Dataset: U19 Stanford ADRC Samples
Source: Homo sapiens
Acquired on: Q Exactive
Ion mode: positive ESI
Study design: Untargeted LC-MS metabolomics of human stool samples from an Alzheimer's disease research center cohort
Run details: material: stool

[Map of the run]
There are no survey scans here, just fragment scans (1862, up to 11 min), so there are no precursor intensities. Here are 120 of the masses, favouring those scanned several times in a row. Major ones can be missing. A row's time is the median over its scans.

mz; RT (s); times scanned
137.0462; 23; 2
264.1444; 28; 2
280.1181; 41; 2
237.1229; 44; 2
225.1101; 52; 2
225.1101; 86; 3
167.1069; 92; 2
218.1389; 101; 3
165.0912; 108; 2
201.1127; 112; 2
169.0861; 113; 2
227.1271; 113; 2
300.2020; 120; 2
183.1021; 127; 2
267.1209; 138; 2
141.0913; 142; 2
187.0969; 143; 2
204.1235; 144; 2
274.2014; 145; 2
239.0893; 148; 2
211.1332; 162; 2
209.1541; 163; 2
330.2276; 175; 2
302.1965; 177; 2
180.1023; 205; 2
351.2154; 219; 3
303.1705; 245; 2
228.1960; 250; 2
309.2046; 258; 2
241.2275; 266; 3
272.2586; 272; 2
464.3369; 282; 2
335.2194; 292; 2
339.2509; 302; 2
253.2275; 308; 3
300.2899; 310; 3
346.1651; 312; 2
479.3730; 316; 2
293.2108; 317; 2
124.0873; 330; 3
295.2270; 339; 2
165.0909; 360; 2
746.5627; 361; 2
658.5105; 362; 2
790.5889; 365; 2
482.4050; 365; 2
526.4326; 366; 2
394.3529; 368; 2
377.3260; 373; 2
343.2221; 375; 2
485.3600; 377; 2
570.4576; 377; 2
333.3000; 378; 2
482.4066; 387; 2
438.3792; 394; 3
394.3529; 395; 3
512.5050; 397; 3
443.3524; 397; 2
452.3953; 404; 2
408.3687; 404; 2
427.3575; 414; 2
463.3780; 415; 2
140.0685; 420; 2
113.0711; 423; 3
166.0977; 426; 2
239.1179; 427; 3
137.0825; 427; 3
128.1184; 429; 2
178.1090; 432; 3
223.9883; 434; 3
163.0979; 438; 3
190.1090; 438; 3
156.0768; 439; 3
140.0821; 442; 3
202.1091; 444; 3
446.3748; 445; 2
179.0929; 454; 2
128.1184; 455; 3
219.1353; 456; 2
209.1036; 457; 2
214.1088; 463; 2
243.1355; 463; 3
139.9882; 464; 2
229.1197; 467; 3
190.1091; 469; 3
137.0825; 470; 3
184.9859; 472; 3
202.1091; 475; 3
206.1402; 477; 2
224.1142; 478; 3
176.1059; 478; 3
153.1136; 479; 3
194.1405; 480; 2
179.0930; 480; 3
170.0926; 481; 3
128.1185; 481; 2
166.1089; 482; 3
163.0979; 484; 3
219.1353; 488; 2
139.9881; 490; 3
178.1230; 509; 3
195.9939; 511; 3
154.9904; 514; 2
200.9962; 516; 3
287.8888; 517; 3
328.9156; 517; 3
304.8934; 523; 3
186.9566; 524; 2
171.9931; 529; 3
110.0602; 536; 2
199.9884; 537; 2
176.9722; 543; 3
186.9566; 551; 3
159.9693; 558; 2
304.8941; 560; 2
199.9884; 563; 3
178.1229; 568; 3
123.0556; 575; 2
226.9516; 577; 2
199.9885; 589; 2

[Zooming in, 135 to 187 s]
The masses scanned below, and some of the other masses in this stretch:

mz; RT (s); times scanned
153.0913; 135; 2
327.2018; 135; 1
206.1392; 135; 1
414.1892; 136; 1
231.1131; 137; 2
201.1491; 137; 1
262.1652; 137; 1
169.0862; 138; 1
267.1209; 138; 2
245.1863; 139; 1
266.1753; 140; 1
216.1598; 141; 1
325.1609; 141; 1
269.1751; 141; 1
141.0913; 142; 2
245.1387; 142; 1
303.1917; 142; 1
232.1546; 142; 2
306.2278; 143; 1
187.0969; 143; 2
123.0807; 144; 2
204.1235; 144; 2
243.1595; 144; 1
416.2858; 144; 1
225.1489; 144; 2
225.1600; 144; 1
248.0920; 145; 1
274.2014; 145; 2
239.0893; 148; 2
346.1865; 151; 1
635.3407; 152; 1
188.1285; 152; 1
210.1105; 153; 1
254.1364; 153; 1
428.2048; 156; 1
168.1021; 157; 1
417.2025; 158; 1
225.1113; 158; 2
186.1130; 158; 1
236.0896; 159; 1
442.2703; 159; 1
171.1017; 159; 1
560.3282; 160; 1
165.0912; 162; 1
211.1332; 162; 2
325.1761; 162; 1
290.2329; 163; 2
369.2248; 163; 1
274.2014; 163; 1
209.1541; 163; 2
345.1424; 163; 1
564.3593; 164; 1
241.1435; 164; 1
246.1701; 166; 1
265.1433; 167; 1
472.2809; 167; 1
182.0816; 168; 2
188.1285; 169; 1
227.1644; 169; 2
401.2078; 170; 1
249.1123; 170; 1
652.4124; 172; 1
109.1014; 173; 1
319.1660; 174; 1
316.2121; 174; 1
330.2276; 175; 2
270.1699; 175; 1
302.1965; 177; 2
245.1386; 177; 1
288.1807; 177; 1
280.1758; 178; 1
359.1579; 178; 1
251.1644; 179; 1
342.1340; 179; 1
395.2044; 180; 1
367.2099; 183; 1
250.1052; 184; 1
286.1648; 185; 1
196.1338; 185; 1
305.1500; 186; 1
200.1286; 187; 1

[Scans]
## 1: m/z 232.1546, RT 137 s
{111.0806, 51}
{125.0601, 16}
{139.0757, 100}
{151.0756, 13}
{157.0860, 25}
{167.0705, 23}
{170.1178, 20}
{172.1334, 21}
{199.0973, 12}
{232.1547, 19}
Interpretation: The ion is C11H22NO4+.
Fragment ions: 232.1547 precursor | 172.1334 C9H18NO2+ (C2H4O2 lost) | 170.1178 C9H16NO2+ (C2H6O2 lost) | 157.0860 C8H13O3+ (C3H9NO lost) | 151.0756 C9H11O2+ | 139.0757 C8H11O2+ | 125.0601 C7H9O2+ | 111.0806 C7H11O+ (C4H11NO3 lost)

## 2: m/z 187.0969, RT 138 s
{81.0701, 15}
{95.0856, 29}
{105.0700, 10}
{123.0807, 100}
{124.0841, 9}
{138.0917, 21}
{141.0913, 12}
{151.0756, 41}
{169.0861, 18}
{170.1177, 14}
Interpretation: The ion is C9H15O4+.
Fragment ions: 169.0861 C9H13O3+ (H2O lost) | 151.0756 C9H11O2+ (2 H2O lost) | 141.0913 C8H13O2+ (CH2O2 lost) | 123.0807 C8H11O+ (CH2O2 + H2O lost) | 105.0700 C8H9+ | 95.0856 C7H11+ (C2H4O4 lost) | 81.0701 C6H9+ (C3H6O4 lost)

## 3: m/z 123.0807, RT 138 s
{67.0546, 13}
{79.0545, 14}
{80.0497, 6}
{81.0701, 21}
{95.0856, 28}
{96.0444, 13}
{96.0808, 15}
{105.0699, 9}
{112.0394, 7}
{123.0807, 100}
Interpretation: Ion C8H11O+, likely [M+H]+ of C8H10O; structure open.
Fragment ions: 123.0807 precursor | 105.0699 C8H9+ (H2O lost) | 95.0856 C7H11+ (CO lost) | 81.0701 C6H9+ (C2H2O lost) | 79.0545 C6H7+ (C2H4O lost) | 67.0546 C5H7+ (C3H4O lost)

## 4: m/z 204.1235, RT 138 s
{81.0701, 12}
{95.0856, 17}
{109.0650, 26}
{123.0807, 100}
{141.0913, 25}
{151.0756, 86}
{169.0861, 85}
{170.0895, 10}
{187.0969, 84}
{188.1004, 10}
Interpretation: The ion is C9H18NO4+.
Fragment ions: 187.0969 C9H15O4+ (NH3 lost) | 169.0861 C9H13O3+ (H2O + NH3 lost) | 151.0756 C9H11O2+ (2 H2O + NH3 lost) | 141.0913 C8H13O2+ (CH5NO2 lost) | 123.0807 C8H11O+ | 109.0650 C7H9O+ | 95.0856 C7H11+ (C2H7NO4 lost) | 81.0701 C6H9+ (C3H9NO4 lost)

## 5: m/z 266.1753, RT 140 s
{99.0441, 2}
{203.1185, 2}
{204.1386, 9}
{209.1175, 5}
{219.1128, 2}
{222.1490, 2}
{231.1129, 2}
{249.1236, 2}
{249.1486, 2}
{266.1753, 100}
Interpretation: The ion is C15H24NO3+.
Fragment ions: 266.1753 precursor | 249.1486 C15H21O3+ (NH3 lost) | 222.1490 C13H20NO2+ (C2H4O lost) | 209.1175 C12H17O3+ (C3H7N lost) | 204.1386 C13H18NO+ (C2H6O2 lost) | 99.0441 C5H7O2+ (C10H17NO lost)

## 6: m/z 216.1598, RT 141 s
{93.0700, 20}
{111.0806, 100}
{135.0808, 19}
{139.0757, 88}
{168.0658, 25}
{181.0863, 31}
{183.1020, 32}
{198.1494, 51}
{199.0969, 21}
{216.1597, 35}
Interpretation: Ion C11H22NO3+, likely [M+H]+ of C11H21NO3; structure open.
Fragment ions: 216.1597 precursor | 198.1494 C11H20NO2+ (H2O lost) | 139.0757 C8H11O2+ | 135.0808 C9H11O+ | 111.0806 C7H11O+ (C4H11NO2 lost) | 93.0700 C7H9+

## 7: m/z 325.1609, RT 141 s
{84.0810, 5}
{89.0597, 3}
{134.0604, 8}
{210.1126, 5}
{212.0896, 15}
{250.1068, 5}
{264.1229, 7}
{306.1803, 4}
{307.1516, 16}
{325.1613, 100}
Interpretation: Candidate ion formulas, none certain: C12H25N2O8+ 0.48. Neutral losses: H2O to 307.1516. Fragments with one fitting formula: 89.0597 C4H9O2+, 84.0810 C5H10N+. Possible markers: 89.0597 (polyethylene glycol unit), 84.0810 (lysine or pipecolate immonium).

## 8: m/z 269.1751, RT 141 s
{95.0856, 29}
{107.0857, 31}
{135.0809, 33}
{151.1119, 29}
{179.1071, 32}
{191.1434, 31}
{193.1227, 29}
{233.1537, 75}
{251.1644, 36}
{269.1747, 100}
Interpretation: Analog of ilicic acid (C=C(C(=O)O)C1CCC2(C)CCCC(C)(O)C2C1); mass difference +15.9949, +O. Ion C15H25O4+, neutral C15H24O4. The link is tentative.
Fragment ions: 269.1747 precursor | 251.1644 C15H23O3+ (H2O lost) | 233.1537 C15H21O2+ (2 H2O lost) | 193.1227 C12H17O2+ (C3H8O2 lost) | 191.1434 C13H19O+ (C2H6O3 lost) | 179.1071 C11H15O2+ (C4H10O2 lost) | 151.1119 C10H15O+ (C5H10O3 lost) | 135.0809 C9H11O+ (C6H14O3 lost) | 107.0857 C8H11+ (C7H14O4 lost) | 95.0856 C7H11+ (C8H14O4 lost)

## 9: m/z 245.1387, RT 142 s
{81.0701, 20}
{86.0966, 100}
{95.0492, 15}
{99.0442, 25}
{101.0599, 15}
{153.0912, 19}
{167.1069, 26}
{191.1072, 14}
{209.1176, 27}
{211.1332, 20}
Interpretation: Neutral losses: 2 H2O to 209.1176, 3 H2O to 191.1072. Fragments with one fitting formula: 101.0599 C5H9O2+, 99.0442 C5H7O2+, 95.0492 C6H7O+, 86.0966 C5H12N+, 81.0701 C6H9+. Possible markers: 86.0966 (leucine or isoleucine immonium).

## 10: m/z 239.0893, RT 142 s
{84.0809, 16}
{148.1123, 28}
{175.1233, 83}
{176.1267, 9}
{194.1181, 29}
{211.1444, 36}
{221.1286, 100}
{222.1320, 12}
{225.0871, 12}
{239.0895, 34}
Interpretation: Fragments with one fitting formula: 84.0809 C5H10N+. Possible markers: 84.0809 (lysine or pipecolate immonium).

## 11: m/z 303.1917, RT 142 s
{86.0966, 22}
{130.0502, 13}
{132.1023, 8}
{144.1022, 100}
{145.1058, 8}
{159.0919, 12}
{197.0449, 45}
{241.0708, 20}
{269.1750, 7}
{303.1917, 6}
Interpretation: Ion C14H27N2O5+, likely [M+H]+ of C14H26N2O5; structure open. Class: Carboxylic acids and derivatives.
Fragment ions: 303.1917 precursor | 159.0919 C10H11N2+ | 144.1022 C7H14NO2+ (C7H13NO3 lost) | 132.1023 C6H14NO2+ (C8H13NO3 lost) | 130.0502 C5H8NO3+ (C9H19NO2 lost) | 86.0966 C5H12N+

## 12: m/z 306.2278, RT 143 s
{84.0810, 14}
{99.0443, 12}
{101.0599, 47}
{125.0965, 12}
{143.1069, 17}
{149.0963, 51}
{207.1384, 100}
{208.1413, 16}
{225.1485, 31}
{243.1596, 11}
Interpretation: Ion C15H32NO5+, likely [M+NH4]+ of C15H28O5; structure open.
Fragment ions: 243.1596 C13H23O4+ | 225.1485 C13H21O3+ | 207.1384 C13H19O2+ | 149.0963 C10H13O+ | 143.1069 C8H15O2+ (C7H17NO3 lost) | 125.0965 C8H13O+ | 101.0599 C5H9O2+ | 99.0443 C5H7O2+

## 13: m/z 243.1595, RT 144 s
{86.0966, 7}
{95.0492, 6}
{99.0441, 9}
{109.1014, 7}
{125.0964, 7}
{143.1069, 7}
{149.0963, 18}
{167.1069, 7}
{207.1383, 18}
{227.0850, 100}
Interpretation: Ion C13H23O4+, likely [M+H]+ of C13H22O4; structure open. Much of the strong signal is not assigned to this ion.

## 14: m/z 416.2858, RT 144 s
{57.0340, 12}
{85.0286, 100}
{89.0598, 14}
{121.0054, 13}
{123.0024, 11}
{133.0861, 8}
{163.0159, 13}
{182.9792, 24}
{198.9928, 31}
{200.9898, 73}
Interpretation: Ion formula probably C18H42NO9+. A better scan would help confirm this.

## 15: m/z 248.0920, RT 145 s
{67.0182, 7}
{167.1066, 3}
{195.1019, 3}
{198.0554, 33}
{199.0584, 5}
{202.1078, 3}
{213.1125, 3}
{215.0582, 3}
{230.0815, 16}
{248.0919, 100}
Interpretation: Ion formula probably C13H14NO4+.
Fragment ions: 248.0919 precursor | 230.0815 C13H12NO3+ (H2O lost) | 198.0554 C12H8NO2+ | 67.0182 C4H3O+ (C9H11NO3 lost)

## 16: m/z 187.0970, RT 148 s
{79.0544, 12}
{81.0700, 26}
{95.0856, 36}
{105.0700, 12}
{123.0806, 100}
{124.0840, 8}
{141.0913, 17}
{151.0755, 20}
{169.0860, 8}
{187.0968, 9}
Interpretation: The ion is C9H15O4+.
Fragment ions: 187.0968 precursor | 169.0860 C9H13O3+ (H2O lost) | 151.0755 C9H11O2+ (2 H2O lost) | 141.0913 C8H13O2+ (CH2O2 lost) | 123.0806 C8H11O+ (CH2O2 + H2O lost) | 105.0700 C8H9+ | 95.0856 C7H11+ (C2H4O4 lost) | 81.0700 C6H9+ (C3H6O4 lost) | 79.0544 C6H7+ (C3H8O4 lost)

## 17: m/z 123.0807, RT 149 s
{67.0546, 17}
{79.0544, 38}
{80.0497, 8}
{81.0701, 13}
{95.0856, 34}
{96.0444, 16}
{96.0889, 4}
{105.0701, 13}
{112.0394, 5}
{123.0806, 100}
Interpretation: The ion is C8H11O+.
Fragment ions: 123.0806 precursor | 105.0701 C8H9+ (H2O lost) | 95.0856 C7H11+ (CO lost) | 81.0701 C6H9+ (C2H2O lost) | 79.0544 C6H7+ (C2H4O lost) | 67.0546 C5H7+ (C3H4O lost)

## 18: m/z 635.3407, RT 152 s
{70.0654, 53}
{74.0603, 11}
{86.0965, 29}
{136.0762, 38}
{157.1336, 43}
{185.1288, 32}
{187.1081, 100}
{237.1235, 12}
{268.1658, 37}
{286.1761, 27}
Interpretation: Candidate ion formulas, none certain: C30H47N6O9+ 0.10. Fragments with one fitting formula: 157.1336 C8H17N2O+, 136.0762 C8H10NO+, 86.0965 C5H12N+, 74.0603 C3H8NO+, 70.0654 C4H8N+. Possible markers: 136.0762 (tyrosine immonium), 86.0965 (leucine or isoleucine immonium), 70.0654 (proline immonium).

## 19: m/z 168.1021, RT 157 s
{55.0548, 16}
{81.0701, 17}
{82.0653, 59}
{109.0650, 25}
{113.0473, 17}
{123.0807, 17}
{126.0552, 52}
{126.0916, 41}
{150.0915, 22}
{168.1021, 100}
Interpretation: The ion is C9H14NO2+.
Fragment ions: 168.1021 precursor | 150.0915 C9H12NO+ (H2O lost) | 126.0916 C7H12NO+ (C2H2O lost) | 126.0552 C6H8NO2+ (C3H6 lost) | 123.0807 C8H11O+ (CH3NO lost) | 109.0650 C7H9O+ (C2H5NO lost) | 82.0653 C5H8N+ (C4H6O2 lost) | 81.0701 C6H9+ (C3H5NO2 lost) | 55.0548 C4H7+ (C5H7NO2 lost)

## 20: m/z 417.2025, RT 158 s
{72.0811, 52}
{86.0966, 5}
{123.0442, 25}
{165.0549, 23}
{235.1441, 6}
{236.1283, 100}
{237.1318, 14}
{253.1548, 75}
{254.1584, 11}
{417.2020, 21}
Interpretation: Ion C22H29N2O6+, likely [M+H]+ of C22H28N2O6; structure open. Class: Phenols.
Chance of each structure for C22H28N2O6 [M+H]+: O=C(CCc1ccc(O)c(O)c1)NCCCCNC(=O)CCc1ccc(O)c(O)c1 (in silico) (0.20) | O=C(CCc1ccc(O)cc1O)NCCCCNC(=O)CCc1ccc(O)cc1O (0.04) | none of these (0.76)
Fragment ions: 417.2020 precursor | 253.1548 C13H21N2O3+ (C9H8O3 lost) | 236.1283 C13H18NO3+ (C9H11NO3 lost) | 235.1441 C13H19N2O2+ (C9H10O4 lost) | 165.0549 C9H9O3+ | 123.0442 C7H7O2+ | 86.0966 C5H12N+ | 72.0811 C4H10N+

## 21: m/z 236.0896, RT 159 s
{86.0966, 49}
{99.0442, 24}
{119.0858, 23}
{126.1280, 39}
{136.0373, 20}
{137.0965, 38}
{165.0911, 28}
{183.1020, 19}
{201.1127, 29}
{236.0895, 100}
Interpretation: Ion C10H15NNaO4+, likely [M+Na]+ of C10H15NO4; structure open. Another ion of the same compound would help confirm this.
Fragment ions: 236.0895 precursor | 183.1020 C10H15O3+ (NNaO lost) | 165.0911 C10H13O2+ (H2NNaO2 lost) | 137.0965 C9H13O+ (CH2NNaO3 lost) | 136.0373 C5H7NNaO2+ (C5H8O2 lost) | 119.0858 C9H11+ (CH4NNaO4 lost) | 99.0442 C5H7O2+ (C5H8NNaO2 lost) | 86.0966 C5H12N+ (C5H3NaO4 lost)

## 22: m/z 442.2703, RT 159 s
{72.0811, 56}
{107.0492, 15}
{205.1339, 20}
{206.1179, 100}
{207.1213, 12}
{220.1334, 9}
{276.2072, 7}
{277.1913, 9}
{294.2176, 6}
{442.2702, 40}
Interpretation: Ion C25H36N3O4+, likely [M+H]+ of C25H35N3O4; structure open. Class: Phenols.
Chance of each structure for C25H35N3O4 [M+H]+: NCCCCN(CCCNC(=O)CCc1ccc(O)cc1)C(=O)CCc1ccc(O)cc1 (in silico) (0.17) | O=C(CCc1ccc(O)cc1)NCCCCNCCCNC(=O)CCc1ccc(O)cc1 (in silico) (0.03) | none of these (0.80)
Fragment ions: 442.2702 precursor | 294.2176 C16H28N3O2+ (C9H8O2 lost) | 277.1913 C16H25N2O2+ (C9H11NO2 lost) | 276.2072 C16H26N3O+ (C9H10O3 lost) | 220.1334 C13H18NO2+ | 206.1179 C12H16NO2+ | 205.1339 C12H17N2O+ | 107.0492 C7H7O+ | 72.0811 C4H10N+

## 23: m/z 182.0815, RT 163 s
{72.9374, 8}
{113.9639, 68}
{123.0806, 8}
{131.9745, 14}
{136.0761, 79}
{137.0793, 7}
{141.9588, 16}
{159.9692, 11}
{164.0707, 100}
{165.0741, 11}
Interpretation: Ion C9H12NO3+, likely [M+H]+ of C9H11NO3; structure open.
Fragment ions: 164.0707 C9H10NO2+ (H2O lost) | 136.0761 C8H10NO+ (CH2O2 lost) | 123.0806 C8H11O+ (CHNO2 lost)

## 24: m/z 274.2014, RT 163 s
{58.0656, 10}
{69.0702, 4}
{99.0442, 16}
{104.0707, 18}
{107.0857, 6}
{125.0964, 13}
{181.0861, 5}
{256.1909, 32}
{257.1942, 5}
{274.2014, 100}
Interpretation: The ion is C14H28NO4+.
Fragment ions: 274.2014 precursor | 256.1909 C14H26NO3+ (H2O lost) | 125.0964 C8H13O+ (C6H15NO3 lost) | 107.0857 C8H11+ | 104.0707 C4H10NO2+ (C10H18O2 lost) | 99.0442 C5H7O2+ (C9H21NO2 lost) | 69.0702 C5H9+ | 58.0656 C3H8N+

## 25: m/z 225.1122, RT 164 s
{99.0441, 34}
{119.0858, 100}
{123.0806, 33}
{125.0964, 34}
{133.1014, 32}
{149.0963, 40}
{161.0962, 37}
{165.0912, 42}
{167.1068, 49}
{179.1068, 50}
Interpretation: The ion is C12H17O4+.
Fragment ions: 179.1068 C11H15O2+ (CH2O2 lost) | 167.1068 C10H15O2+ (C2H2O2 lost) | 165.0912 C10H13O2+ (C2H4O2 lost) | 161.0962 C11H13O+ (CH2O2 + H2O lost) | 149.0963 C10H13O+ (C2H4O3 lost) | 133.1014 C10H13+ (C2H4O4 lost) | 125.0964 C8H13O+ (C4H4O3 lost) | 123.0806 C8H11O+ (C4H6O3 lost) | 119.0858 C9H11+ (C3H6O4 lost) | 99.0441 C5H7O2+ (C7H10O2 lost)

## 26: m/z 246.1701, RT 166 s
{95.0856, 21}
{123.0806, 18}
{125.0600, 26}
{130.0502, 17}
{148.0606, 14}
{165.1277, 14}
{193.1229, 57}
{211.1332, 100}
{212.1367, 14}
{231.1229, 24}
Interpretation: Ion C12H24NO4+, likely [M+NH4]+ of C12H20O4; structure open.
Fragment ions: 211.1332 C12H19O3+ (H2O + NH3 lost) | 193.1229 C12H17O2+ (2 H2O + NH3 lost) | 165.1277 C11H17O+ | 125.0600 C7H9O2+ | 123.0806 C8H11O+ | 95.0856 C7H11+ (C5H13NO4 lost)

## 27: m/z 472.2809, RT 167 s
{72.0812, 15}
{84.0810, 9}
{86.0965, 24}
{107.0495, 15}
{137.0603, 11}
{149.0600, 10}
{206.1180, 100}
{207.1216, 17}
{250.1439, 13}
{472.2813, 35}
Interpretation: Ion C26H38N3O5+, likely [M+H]+ of C26H37N3O5; structure open. Class: Phenols.
Chance of each structure for C26H37N3O5 [M+H]+: COc1cc(CCC(=O)NCCCCNCCCNC(=O)CCc2ccc(O)cc2)ccc1O (in silico) (0.18) | none of these (0.82)
Fragment ions: 472.2813 precursor | 250.1439 C14H20NO3+ | 206.1180 C12H16NO2+ | 149.0600 C9H9O2+ | 137.0603 C8H9O2+ | 107.0495 C7H7O+ | 86.0965 C5H12N+ | 84.0810 C5H10N+ | 72.0812 C4H10N+

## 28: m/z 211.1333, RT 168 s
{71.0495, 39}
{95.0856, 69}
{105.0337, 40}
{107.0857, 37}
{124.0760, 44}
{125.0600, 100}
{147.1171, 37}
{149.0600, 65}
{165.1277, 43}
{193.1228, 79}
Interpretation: Appears at about the same time as scan 26, and together they fit one molecule, C12H20O4, as [M+NH4]+ there and [M+H-H2O]+ here. So this ion is probably C12H19O3+.
Fragment ions: 193.1228 C12H17O2+ (H2O lost) | 165.1277 C11H17O+ (CH2O2 lost) | 149.0600 C9H9O2+ | 147.1171 C11H15+ (CH2O2 + H2O lost) | 125.0600 C7H9O2+ (C5H10O lost) | 107.0857 C8H11+ (C4H8O3 lost) | 105.0337 C7H5O+ | 95.0856 C7H11+ (C5H8O3 lost) | 71.0495 C4H7O+ (C8H12O2 lost)

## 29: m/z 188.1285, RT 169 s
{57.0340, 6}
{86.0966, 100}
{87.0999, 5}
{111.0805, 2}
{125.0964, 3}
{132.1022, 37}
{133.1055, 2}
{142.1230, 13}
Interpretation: Ion C9H18NO3+, likely [M+H]+ of C9H17NO3; structure open. Class: Carboxylic acids and derivatives.
Chance of each structure for C9H17NO3 [M+H]+: 4-methyl-2-(propanoylamino)pentanoic acid, CCC(=O)NC(CC(C)C)C(=O)O (0.22) | none of these (0.78)
Fragment ions: 142.1230 C8H16NO+ (CH2O2 lost) | 132.1022 C6H14NO2+ (C3H4O lost) | 86.0966 C5H12N+ (C4H6O3 lost) | 57.0340 C3H5O+ (C6H13NO2 lost)

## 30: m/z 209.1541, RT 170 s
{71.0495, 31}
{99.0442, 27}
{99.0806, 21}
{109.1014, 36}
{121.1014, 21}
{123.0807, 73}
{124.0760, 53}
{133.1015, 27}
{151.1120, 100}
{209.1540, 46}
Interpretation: The ion is C13H21O2+.
Fragment ions: 209.1540 precursor | 151.1120 C10H15O+ (C3H6O lost) | 133.1015 C10H13+ (C3H8O2 lost) | 123.0807 C8H11O+ (C5H10O lost) | 121.1014 C9H13+ (C4H8O2 lost) | 109.1014 C8H13+ (C5H8O2 lost) | 99.0806 C6H11O+ (C7H10O lost) | 99.0442 C5H7O2+ (C8H14 lost) | 71.0495 C4H7O+ (C9H14O lost)

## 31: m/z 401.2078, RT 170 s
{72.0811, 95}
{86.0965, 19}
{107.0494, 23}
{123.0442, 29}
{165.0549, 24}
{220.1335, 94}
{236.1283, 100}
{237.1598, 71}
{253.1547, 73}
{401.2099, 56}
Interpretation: Ion C22H29N2O5+, likely [M+H]+ of C22H28N2O5; structure open. Class: Phenols.
Chance of each structure for C22H28N2O5 [M+H]+: O=C(CCc1ccc(O)cc1)NCCCCNC(=O)CCc1ccc(O)c(O)c1 (in silico) (0.21) | none of these (0.79)
Fragment ions: 401.2099 precursor | 253.1547 C13H21N2O3+ (C9H8O2 lost) | 237.1598 C13H21N2O2+ (C9H8O3 lost) | 236.1283 C13H18NO3+ (C9H11NO2 lost) | 220.1335 C13H18NO2+ (C9H11NO3 lost) | 165.0549 C9H9O3+ | 123.0442 C7H7O2+ | 107.0494 C7H7O+ | 86.0965 C5H12N+ | 72.0811 C4H10N+

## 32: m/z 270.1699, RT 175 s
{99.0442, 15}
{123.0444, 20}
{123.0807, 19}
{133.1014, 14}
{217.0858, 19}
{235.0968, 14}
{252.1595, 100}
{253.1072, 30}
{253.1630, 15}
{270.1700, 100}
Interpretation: The ion is C14H24NO4+.
Fragment ions: 270.1700 precursor | 252.1595 C14H22NO3+ (H2O lost) | 133.1014 C10H13+ (C4H11NO4 lost) | 123.0807 C8H11O+ (C6H13NO3 lost) | 123.0444 C7H7O2+ (C7H17NO2 lost) | 99.0442 C5H7O2+ (C9H17NO2 lost)

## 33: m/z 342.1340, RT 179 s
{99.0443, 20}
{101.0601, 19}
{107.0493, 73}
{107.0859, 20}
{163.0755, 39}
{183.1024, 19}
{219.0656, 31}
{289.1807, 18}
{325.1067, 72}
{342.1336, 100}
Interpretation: The ion is C19H20NO5+.
Fragment ions: 342.1336 precursor | 325.1067 C19H17O5+ (NH3 lost) | 219.0656 C12H11O4+ (C7H9NO lost) | 183.1024 C10H15O3+ (C9H5NO2 lost) | 163.0755 C10H11O2+ (C9H9NO3 lost) | 107.0859 C8H11+ | 107.0493 C7H7O+ | 101.0601 C5H9O2+ | 99.0443 C5H7O2+

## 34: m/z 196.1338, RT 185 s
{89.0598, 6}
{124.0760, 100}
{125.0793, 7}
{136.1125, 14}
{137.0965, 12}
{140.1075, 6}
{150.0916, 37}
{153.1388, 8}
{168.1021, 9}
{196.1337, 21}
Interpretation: The ion is C11H18NO2+.
Fragment ions: 196.1337 precursor | 168.1021 C9H14NO2+ (C2H4 lost) | 150.0916 C9H12NO+ (C2H6O lost) | 140.1075 C8H14NO+ (C3H4O lost) | 137.0965 C9H13O+ (C2H5NO lost) | 136.1125 C9H14N+ (C2H4O2 lost) | 124.0760 C7H10NO+ (C4H8O lost)

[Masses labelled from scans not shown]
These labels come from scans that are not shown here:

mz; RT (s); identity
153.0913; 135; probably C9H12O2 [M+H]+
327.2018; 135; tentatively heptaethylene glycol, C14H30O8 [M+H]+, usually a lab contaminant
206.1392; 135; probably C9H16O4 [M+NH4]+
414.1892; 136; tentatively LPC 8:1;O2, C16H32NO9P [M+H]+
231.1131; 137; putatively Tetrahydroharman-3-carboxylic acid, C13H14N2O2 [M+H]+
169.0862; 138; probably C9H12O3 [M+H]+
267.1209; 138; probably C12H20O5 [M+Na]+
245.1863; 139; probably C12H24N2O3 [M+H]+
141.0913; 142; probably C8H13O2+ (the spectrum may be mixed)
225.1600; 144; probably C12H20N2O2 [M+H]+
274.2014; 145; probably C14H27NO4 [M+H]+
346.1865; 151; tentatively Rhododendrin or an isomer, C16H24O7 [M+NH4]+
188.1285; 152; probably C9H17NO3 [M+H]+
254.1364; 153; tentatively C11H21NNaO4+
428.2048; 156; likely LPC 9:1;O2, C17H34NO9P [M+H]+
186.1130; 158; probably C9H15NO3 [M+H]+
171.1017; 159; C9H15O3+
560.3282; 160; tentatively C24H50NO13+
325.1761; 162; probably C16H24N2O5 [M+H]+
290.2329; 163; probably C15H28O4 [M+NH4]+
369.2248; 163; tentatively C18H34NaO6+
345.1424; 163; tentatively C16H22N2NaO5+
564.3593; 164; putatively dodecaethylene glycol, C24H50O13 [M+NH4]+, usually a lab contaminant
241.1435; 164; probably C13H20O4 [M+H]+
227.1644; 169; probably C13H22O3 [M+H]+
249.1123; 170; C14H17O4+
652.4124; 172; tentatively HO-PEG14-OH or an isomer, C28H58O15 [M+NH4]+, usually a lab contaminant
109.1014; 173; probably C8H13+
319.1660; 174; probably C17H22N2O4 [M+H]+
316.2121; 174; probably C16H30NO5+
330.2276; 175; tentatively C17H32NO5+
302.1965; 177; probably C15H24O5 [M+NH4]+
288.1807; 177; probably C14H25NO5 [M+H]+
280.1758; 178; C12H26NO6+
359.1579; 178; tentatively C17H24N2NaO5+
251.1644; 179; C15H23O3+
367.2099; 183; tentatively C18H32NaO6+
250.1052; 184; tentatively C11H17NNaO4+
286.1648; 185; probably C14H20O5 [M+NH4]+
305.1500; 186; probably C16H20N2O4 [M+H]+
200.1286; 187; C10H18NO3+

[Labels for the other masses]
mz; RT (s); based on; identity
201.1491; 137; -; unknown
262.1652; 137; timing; probably [M+NH4]+ of the molecule that gives 267.1209 (C12H20O5)
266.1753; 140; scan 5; C15H24NO3+
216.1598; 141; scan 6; probably C11H21NO3 [M+H]+
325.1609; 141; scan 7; unknown
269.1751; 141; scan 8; C15H25O4+
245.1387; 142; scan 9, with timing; probably [M+H]+ of the molecule that gives 267.1209 (C12H20O5)
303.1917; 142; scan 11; probably C14H26N2O5 [M+H]+
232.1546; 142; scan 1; C11H22NO4+
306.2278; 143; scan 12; probably C15H28O5 [M+NH4]+
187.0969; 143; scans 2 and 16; C9H15O4+
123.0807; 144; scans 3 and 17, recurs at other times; probably C8H10O [M+H]+ (perhaps background, or a peak's tail)
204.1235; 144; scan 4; C9H18NO4+
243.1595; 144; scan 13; probably C13H22O4 [M+H]+ (the spectrum may be mixed)
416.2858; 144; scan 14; tentatively C18H42NO9+
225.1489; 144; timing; probably [M+H-H2O]+ of the molecule that gives 243.1595 (C13H22O4)
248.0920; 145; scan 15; tentatively C13H14NO4+
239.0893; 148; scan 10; unknown
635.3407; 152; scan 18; unknown
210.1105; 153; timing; probably [M+Na]+ of the molecule that gives 188.1285 (C9H17NO3)
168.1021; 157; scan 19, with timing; probably [M+H-H2O]+ of the molecule that gives 186.1130 (C9H15NO3)
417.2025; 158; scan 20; probably C22H28N2O6 [M+H]+
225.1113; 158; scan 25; C12H17O4+
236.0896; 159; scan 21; probably C10H15NO4 [M+Na]+
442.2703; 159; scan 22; probably C25H35N3O4 [M+H]+
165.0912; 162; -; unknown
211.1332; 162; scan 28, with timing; probably [M+H-H2O]+ of the molecule that gives 246.1701 (C12H20O4)
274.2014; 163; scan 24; C14H28NO4+
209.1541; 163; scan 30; C13H21O2+
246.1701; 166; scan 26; probably C12H20O4 [M+NH4]+
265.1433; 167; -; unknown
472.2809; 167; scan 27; probably C26H37N3O5 [M+H]+
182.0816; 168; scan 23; probably C9H11NO3 [M+H]+
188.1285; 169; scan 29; probably C9H17NO3 [M+H]+
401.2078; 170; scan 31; probably C22H28N2O5 [M+H]+
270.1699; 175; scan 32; C14H24NO4+
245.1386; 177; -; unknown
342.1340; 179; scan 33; C19H20NO5+
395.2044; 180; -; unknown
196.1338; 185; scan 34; C11H18NO2+

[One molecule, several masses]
- At 138 s, 3 masses probably come from one molecule, C12H20O5: 267.1209 [M+Na]+, 245.1387 [M+H]+ and 262.1652 [M+NH4]+.
- At 144 s, 2 masses probably come from one molecule, C13H22O4: 243.1595 [M+H]+ and 225.1489 [M+H-H2O]+.
- At 152 s, 2 masses probably come from one molecule, C9H17NO3: 188.1285 [M+H]+ and 210.1105 [M+Na]+.
- At 158 s, 2 masses probably come from one molecule, C9H15NO3: 186.1130 [M+H]+ and 168.1021 [M+H-H2O]+.
- At 166 s, 2 masses probably come from one molecule, C12H20O4: 246.1701 [M+NH4]+ and 211.1332 [M+H-H2O]+.